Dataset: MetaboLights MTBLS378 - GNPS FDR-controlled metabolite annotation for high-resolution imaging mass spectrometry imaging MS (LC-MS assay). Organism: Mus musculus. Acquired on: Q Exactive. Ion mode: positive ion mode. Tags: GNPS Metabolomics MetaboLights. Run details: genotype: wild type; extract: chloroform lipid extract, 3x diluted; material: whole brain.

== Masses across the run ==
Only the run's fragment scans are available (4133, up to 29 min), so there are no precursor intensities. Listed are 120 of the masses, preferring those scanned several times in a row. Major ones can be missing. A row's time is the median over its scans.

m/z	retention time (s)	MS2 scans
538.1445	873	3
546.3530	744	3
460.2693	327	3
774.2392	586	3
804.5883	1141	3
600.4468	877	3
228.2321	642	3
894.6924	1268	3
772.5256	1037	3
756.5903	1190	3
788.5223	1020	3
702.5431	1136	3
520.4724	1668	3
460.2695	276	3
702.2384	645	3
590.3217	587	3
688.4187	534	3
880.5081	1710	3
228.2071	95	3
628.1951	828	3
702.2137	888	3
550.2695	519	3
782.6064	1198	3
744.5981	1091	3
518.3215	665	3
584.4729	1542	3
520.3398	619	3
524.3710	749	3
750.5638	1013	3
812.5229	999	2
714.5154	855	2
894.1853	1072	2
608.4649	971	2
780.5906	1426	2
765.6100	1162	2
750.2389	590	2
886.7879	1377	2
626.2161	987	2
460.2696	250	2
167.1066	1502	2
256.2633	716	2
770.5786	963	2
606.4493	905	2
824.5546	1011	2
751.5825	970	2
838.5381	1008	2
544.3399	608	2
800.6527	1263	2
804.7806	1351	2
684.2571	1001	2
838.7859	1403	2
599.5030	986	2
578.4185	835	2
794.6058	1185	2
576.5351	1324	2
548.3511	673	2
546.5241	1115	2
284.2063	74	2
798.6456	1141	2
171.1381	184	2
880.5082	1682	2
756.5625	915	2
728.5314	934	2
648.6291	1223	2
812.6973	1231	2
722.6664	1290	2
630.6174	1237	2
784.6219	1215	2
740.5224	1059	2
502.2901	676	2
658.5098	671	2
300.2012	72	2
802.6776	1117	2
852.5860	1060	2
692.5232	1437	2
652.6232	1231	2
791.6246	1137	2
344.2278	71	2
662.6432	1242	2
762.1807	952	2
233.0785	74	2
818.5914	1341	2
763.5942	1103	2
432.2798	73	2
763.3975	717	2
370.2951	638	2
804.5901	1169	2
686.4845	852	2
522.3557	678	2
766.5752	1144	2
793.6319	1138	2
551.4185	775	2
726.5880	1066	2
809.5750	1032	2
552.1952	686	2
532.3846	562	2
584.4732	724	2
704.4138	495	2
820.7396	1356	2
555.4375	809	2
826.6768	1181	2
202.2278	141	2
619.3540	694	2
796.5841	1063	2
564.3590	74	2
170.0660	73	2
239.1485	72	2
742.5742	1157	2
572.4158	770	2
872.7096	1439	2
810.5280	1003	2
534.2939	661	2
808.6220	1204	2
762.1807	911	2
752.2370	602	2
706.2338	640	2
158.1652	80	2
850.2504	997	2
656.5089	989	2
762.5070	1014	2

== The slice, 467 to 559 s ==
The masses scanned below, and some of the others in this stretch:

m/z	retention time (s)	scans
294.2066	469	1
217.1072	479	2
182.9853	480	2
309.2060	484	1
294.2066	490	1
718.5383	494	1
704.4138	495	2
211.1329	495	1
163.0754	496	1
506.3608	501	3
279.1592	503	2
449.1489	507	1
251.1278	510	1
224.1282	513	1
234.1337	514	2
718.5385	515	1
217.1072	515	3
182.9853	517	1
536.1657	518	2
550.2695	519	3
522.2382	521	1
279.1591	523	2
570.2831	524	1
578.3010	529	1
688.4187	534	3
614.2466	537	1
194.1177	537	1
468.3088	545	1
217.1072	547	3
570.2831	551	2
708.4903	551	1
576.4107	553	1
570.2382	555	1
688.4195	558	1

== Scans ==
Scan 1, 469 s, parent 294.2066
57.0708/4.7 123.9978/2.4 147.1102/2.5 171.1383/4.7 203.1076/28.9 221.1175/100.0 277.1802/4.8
Composition C17H28NO3+; not identified further. Confidence 1.00.
Fragment ions: 57.0708 C4H9+; 171.1383 C10H19O2+; 221.1175 C13H17O3+ (loss of C4H11N); 277.1802 C17H25O3+ (loss of NH3)

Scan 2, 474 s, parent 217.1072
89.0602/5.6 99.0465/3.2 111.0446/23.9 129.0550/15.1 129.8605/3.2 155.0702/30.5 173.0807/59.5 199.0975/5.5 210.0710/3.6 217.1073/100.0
[M+H]+ of C10H16O5; best candidate, uncertain: Lactone G (AA-DEG), O=C1CCCCC(=O)OCCOCCO1. A better scan would help confirm this. Confidence 0.58.
Chance of each structure for C10H16O5 [M+H]+: Lactone G (AA-DEG), O=C1CCCCC(=O)OCCOCCO1 (0.58); not listed (0.42)
Fragment ions: 89.0602 C4H9O2+; 111.0446 C6H7O2+; 129.0550 C6H9O3+ (loss of C4H8O2); 155.0702 C8H11O3+ (loss of C2H6O2); 173.0807 C8H13O4+ (loss of C2H4O); 199.0975 C10H15O4+ (loss of H2O); 217.1073 C10H17O5+ precursor

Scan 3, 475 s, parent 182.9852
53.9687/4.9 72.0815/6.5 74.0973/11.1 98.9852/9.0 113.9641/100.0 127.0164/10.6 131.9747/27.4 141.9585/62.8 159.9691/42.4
Reads as inorganic or metal-containing ion. Confidence 0.80.

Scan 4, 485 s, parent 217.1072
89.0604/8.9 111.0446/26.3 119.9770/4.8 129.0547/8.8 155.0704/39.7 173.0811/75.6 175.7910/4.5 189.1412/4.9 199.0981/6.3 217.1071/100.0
[M+H]+ of C10H16O5; best candidate, uncertain: Lactone G (AA-DEG), O=C1CCCCC(=O)OCCOCCO1. A better scan would help confirm this. Confidence 0.58.
Chance of each structure for C10H16O5 [M+H]+: Lactone G (AA-DEG), O=C1CCCCC(=O)OCCOCCO1 (0.58); not listed (0.42)
Fragment ions: 89.0604 C4H9O2+; 111.0446 C6H7O2+; 129.0547 C6H9O3+ (loss of C4H8O2); 155.0704 C8H11O3+ (loss of C2H6O2); 173.0811 C8H13O4+ (loss of C2H4O); 217.1071 C10H17O5+ precursor

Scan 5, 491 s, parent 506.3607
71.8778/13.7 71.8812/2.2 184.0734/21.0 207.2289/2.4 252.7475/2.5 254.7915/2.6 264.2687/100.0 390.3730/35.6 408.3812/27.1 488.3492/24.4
Likely the lipid CerP 26:1;O2 (C26H52NO6P, [M+H]+). A better scan would help confirm this. Confidence 0.75.
Fragment ions: 264.2687 C18H34N+; 488.3492 C26H51NO5P+ (loss of H2O)

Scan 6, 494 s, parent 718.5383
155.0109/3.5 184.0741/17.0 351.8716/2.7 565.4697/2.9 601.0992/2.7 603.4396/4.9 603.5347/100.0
Composition C39H77NO8P+; not identified further. Confidence 0.98.
Fragment ions: 603.4396 C33H64O7P+

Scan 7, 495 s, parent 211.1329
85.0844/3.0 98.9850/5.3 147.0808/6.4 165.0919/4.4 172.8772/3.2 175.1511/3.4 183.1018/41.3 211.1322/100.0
C12H19O3+; most likely C12H18O3 as [M+H]+. No structure assigned. Confidence 0.71.
Fragment ions: 147.0808 C10H11O+; 165.0919 C10H13O2+ (loss of C2H6O); 183.1018 C10H15O3+ (loss of C2H4); 211.1322 C12H19O3+ precursor

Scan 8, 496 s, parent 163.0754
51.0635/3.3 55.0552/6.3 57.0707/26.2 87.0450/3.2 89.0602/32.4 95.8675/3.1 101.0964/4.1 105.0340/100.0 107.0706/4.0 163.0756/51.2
Composition C10H11O2+; not identified further. Confidence 1.00.
Chance of each structure for C10H10O2 [M+H]+: Benzoylacetone, CC(=O)CC(=O)c1ccccc1 (0.36); Allyl benzoate, C=CCOC(=O)c1ccccc1 (0.10); not listed (0.54)
Fragment ions: 55.0552 C4H7+; 105.0340 C7H5O+ (loss of C3H6O); 163.0756 C10H11O2+ precursor

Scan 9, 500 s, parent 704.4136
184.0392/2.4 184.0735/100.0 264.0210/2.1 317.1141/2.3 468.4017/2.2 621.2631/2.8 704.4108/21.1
Formula candidates: C40H59NNaO8+ 0.10.

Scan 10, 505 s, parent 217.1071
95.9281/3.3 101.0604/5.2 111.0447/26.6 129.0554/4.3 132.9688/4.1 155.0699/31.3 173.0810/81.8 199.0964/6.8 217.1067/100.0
Composition C10H17O5+; not identified further. A better scan would help confirm this. Confidence 0.97.
Fragment ions: 101.0604 C5H9O2+; 111.0447 C6H7O2+; 129.0554 C6H9O3+ (loss of C4H8O2); 155.0699 C8H11O3+ (loss of C2H6O2); 173.0810 C8H13O4+ (loss of C2H4O); 199.0964 C10H15O4+ (loss of H2O); 217.1067 C10H17O5+ precursor

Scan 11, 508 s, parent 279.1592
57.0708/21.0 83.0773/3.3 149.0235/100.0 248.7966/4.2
[M+H]+ of C16H22O4; a weak lead is Diisobutyl phthalate, CC(C)COC(=O)c1ccccc1C(=O)OCC(C)C or something close to it. Confidence 0.52.
Fragment ions: 57.0708 C4H9+; 149.0235 C8H5O3+

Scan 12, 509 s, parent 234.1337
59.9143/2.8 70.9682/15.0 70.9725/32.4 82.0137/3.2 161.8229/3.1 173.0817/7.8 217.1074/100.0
C10H20NO5+; most likely C10H16O5 as [M+NH4]+. No structure assigned. Confidence 0.78.
Chance of each structure for C10H16O5 [M+NH4]+: Lactone G (AA-DEG), O=C1CCCCC(=O)OCCOCCO1 (0.06); 1,4,7,10,13-pentaoxacyclopentadec-14-yne, C1#COCCOCCOCCOCCO1 (0.04); CC1OC2OC(C)C3OC(C)OC3C2O1 (0.03); not listed (0.87)
Fragment ions: 173.0817 C8H13O4+ (loss of C2H7NO); 217.1074 C10H17O5+ (loss of NH3)

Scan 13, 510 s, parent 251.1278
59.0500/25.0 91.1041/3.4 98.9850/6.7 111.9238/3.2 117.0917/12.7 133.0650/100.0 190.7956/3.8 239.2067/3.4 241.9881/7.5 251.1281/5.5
Formula candidates: C14H19O4+ 0.56. If right, neutral C14H18O4, [M+H]+. Assuming C14H19O4+: fragments: 133.0650 C9H9O+, 117.0917 C6H13O2+, 59.0500 C3H7O+.

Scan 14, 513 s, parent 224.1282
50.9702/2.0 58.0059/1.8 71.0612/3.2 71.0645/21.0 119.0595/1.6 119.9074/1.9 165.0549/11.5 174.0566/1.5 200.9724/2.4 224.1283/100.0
Composition C12H18NO3+; not identified further. A better scan would help confirm this.

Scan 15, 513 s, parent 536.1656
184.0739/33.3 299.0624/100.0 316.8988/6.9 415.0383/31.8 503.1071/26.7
Reads as siloxane background ion. Confidence 0.95.

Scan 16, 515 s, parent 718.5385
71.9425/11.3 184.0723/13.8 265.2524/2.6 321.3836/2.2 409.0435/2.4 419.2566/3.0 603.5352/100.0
Composition C39H77NO8P+; not identified further. Confidence 0.99.

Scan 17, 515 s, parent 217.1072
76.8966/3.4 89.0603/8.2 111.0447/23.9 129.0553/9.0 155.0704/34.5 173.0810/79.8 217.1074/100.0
Composition C10H17O5+; not identified further. A better scan would help confirm this. Confidence 0.97.
Fragment ions: 89.0603 C4H9O2+; 111.0447 C6H7O2+; 129.0553 C6H9O3+ (loss of C4H8O2); 155.0704 C8H11O3+ (loss of C2H6O2); 173.0810 C8H13O4+ (loss of C2H4O); 217.1074 C10H17O5+ precursor

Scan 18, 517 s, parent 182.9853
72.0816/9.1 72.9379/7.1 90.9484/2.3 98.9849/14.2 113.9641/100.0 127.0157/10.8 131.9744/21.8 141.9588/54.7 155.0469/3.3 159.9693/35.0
Reads as inorganic or metal-containing ion. Confidence 0.80.

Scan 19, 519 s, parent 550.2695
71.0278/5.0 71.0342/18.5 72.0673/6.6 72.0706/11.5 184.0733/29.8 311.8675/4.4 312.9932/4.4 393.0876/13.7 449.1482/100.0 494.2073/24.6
Neutral losses: C4H8 to 494.2073. Formula candidates: C25H46NO8P2+ 0.21.

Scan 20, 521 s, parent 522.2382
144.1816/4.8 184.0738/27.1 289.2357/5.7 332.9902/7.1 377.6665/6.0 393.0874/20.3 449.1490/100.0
Ion formula probably C32H32N3O4+. Confidence 0.76.
Fragment ions: 393.0874 C24H13N2O4+; 449.1490 C28H21N2O4+ (loss of C4H11N)

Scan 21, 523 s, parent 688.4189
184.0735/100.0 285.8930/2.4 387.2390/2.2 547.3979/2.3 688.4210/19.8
Tentatively the lipid PS 29:3 (C35H62NO10P, [M+H]+). Confidence 0.59.

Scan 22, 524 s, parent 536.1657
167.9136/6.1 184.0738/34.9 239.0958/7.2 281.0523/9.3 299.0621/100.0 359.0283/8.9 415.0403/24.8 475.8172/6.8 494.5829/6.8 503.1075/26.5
Reads as siloxane background ion. Confidence 0.95.

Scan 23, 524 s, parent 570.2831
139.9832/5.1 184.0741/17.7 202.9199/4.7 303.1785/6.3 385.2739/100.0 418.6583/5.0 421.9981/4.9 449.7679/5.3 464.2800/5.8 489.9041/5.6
Likely the lipid LPS 22:6 (C28H44NO9P, [M+H]+). Confidence 0.71.
Fragment ions: 385.2739 C25H37O3+

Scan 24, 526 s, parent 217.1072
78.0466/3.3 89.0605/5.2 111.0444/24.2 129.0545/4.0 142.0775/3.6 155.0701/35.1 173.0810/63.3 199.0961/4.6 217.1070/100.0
[M+H]+ of C10H16O5; best candidate, uncertain: Lactone G (AA-DEG), O=C1CCCCC(=O)OCCOCCO1. A better scan would help confirm this. Confidence 0.58.
Chance of each structure for C10H16O5 [M+H]+: Lactone G (AA-DEG), O=C1CCCCC(=O)OCCOCCO1 (0.58); not listed (0.42)
Fragment ions: 89.0605 C4H9O2+; 111.0444 C6H7O2+; 129.0545 C6H9O3+ (loss of C4H8O2); 155.0701 C8H11O3+ (loss of C2H6O2); 173.0810 C8H13O4+ (loss of C2H4O); 199.0961 C10H15O4+ (loss of H2O); 217.1070 C10H17O5+ precursor

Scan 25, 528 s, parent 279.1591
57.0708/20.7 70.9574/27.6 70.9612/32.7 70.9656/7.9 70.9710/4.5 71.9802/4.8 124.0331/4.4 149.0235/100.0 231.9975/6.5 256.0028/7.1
[M+H]+ of C16H22O4; a weak lead is Dibutyl phthalate, CCCCOC(=O)c1ccccc1C(=O)OCCCC or something close to it. Confidence 0.53. Class: Benzene and substituted derivatives.
Chance of each structure for C16H22O4 [M+H]+: Dibutyl phthalate, CCCCOC(=O)c1ccccc1C(=O)OCCCC (0.49); Diisobutyl phthalate, CC(C)COC(=O)c1ccccc1C(=O)OCC(C)C (0.10); Octyl hydrogen phthalate, CCCCCCCCOC(=O)c1ccccc1C(=O)O (0.06); MEHP, CCCCC(CC)COC(=O)c1ccccc1C(=O)O (0.05); 2-Methyl butyl propyl phthalate, CCCOC(=O)c1ccccc1C(=O)OCC(C)CC (0.04); not listed (0.26)
Fragment ions: 57.0708 C4H9+; 149.0235 C8H5O3+

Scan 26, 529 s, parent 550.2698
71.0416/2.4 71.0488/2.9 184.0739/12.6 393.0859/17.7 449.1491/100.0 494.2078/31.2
Neutral losses: C4H8 to 494.2078. Formula candidates: C34H36N3O4+ 0.24.

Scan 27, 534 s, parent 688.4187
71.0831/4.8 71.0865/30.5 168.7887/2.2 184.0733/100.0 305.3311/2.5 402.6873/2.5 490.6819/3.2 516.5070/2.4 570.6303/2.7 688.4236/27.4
Likely the lipid PS 29:3 (C35H62NO10P, [M+H]+). A better scan would help confirm this. Confidence 0.80.
Fragment ions: 71.0865 C5H11+; 688.4236 C35H63NO10P+ precursor

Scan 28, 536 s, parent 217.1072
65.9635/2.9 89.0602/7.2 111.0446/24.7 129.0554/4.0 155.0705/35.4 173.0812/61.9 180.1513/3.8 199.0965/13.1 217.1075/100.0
[M+H]+ of C10H16O5; best candidate, uncertain: Lactone G (AA-DEG), O=C1CCCCC(=O)OCCOCCO1. A better scan would help confirm this. Confidence 0.58.
Chance of each structure for C10H16O5 [M+H]+: Lactone G (AA-DEG), O=C1CCCCC(=O)OCCOCCO1 (0.58); not listed (0.42)
Fragment ions: 89.0602 C4H9O2+; 111.0446 C6H7O2+; 129.0554 C6H9O3+ (loss of C4H8O2); 155.0705 C8H11O3+ (loss of C2H6O2); 173.0812 C8H13O4+ (loss of C2H4O); 199.0965 C10H15O4+ (loss of H2O); 217.1075 C10H17O5+ precursor

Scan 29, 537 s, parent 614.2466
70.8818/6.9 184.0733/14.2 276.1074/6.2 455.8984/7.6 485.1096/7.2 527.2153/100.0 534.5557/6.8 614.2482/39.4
Formula candidates: C32H37N3NaO8+ 0.12.

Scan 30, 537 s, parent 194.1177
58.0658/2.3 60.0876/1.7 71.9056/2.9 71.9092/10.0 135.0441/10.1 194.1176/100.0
C11H16NO2+; most likely C11H15NO2 as [M+H]+. No structure assigned.

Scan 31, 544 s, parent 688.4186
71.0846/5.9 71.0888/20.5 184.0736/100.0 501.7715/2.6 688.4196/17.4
Likely the lipid PS 29:3 (C35H62NO10P, [M+H]+). A better scan would help confirm this. Confidence 0.81.

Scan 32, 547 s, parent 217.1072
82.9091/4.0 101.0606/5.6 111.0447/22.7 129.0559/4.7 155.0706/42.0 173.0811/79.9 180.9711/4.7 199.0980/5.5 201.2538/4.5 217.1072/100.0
[M+H]+ of C10H16O5; best candidate, uncertain: Lactone G (AA-DEG), O=C1CCCCC(=O)OCCOCCO1. A better scan would help confirm this. Confidence 0.58.
Chance of each structure for C10H16O5 [M+H]+: Lactone G (AA-DEG), O=C1CCCCC(=O)OCCOCCO1 (0.58); not listed (0.42)
Fragment ions: 101.0606 C5H9O2+; 111.0447 C6H7O2+; 155.0706 C8H11O3+ (loss of C2H6O2); 173.0811 C8H13O4+ (loss of C2H4O); 217.1072 C10H17O5+ precursor

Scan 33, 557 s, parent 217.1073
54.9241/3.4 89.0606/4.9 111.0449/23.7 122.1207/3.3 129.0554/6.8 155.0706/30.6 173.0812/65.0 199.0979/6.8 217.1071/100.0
[M+H]+ of C10H16O5; best candidate, uncertain: Lactone G (AA-DEG), O=C1CCCCC(=O)OCCOCCO1. A better scan would help confirm this. Confidence 0.58.
Chance of each structure for C10H16O5 [M+H]+: Lactone G (AA-DEG), O=C1CCCCC(=O)OCCOCCO1 (0.58); not listed (0.42)
Fragment ions: 89.0606 C4H9O2+; 111.0449 C6H7O2+; 129.0554 C6H9O3+ (loss of C4H8O2); 155.0706 C8H11O3+ (loss of C2H6O2); 173.0812 C8H13O4+ (loss of C2H4O); 217.1071 C10H17O5+ precursor

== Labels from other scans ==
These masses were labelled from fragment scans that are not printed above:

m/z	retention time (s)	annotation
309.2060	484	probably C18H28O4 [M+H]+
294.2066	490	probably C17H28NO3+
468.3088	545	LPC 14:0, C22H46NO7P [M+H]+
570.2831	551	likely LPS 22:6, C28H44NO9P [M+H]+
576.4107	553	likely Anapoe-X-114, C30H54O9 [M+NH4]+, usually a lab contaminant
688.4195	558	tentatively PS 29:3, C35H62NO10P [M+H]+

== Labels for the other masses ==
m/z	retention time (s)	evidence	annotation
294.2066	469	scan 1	C17H28NO3+
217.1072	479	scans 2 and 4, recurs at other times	tentatively Lactone G (AA-DEG), C10H16O5 [M+H]+, usually a lab contaminant (perhaps background, or a peak's tail)
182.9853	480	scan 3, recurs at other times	probably an inorganic or metal-containing ion (perhaps background, or a peak's tail)
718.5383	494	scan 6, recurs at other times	C39H77NO8P+ (perhaps background, or a peak's tail)
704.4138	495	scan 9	unlabelled
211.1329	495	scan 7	probably C12H18O3 [M+H]+
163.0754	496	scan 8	C10H11O2+
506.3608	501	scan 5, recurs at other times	likely CerP 26:1;O2, C26H52NO6P [M+H]+, often an added standard (perhaps background, or a peak's tail)
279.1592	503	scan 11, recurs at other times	tentatively Diisobutyl phthalate or an isomer, C16H22O4 [M+H]+, usually a lab contaminant (perhaps background, or a peak's tail)
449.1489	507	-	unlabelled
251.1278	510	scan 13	unlabelled
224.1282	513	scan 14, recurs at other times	probably C12H18NO3+ (perhaps background, or a peak's tail)
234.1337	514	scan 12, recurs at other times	probably C10H16O5 [M+NH4]+ (perhaps background, or a peak's tail)
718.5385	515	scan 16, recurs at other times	C39H77NO8P+ (perhaps background, or a peak's tail)
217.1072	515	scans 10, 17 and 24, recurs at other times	tentatively Lactone G (AA-DEG), C10H16O5 [M+H]+, usually a lab contaminant (perhaps background, or a peak's tail)
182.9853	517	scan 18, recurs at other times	probably an inorganic or metal-containing ion (perhaps background, or a peak's tail)
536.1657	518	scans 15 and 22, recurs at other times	probably a siloxane background ion (perhaps background, or a peak's tail)
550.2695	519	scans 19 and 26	unlabelled
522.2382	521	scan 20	tentatively C32H32N3O4+
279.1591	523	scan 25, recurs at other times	tentatively Dibutyl phthalate or an isomer, C16H22O4 [M+H]+, usually a lab contaminant (perhaps background, or a peak's tail)
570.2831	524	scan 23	likely LPS 22:6, C28H44NO9P [M+H]+
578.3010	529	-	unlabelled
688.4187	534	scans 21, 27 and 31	likely PS 29:3, C35H62NO10P [M+H]+
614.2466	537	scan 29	unlabelled
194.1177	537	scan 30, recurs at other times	probably C11H15NO2 [M+H]+ (perhaps background, or a peak's tail)
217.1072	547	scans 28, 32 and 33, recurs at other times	tentatively Lactone G (AA-DEG), C10H16O5 [M+H]+, usually a lab contaminant (perhaps background, or a peak's tail)
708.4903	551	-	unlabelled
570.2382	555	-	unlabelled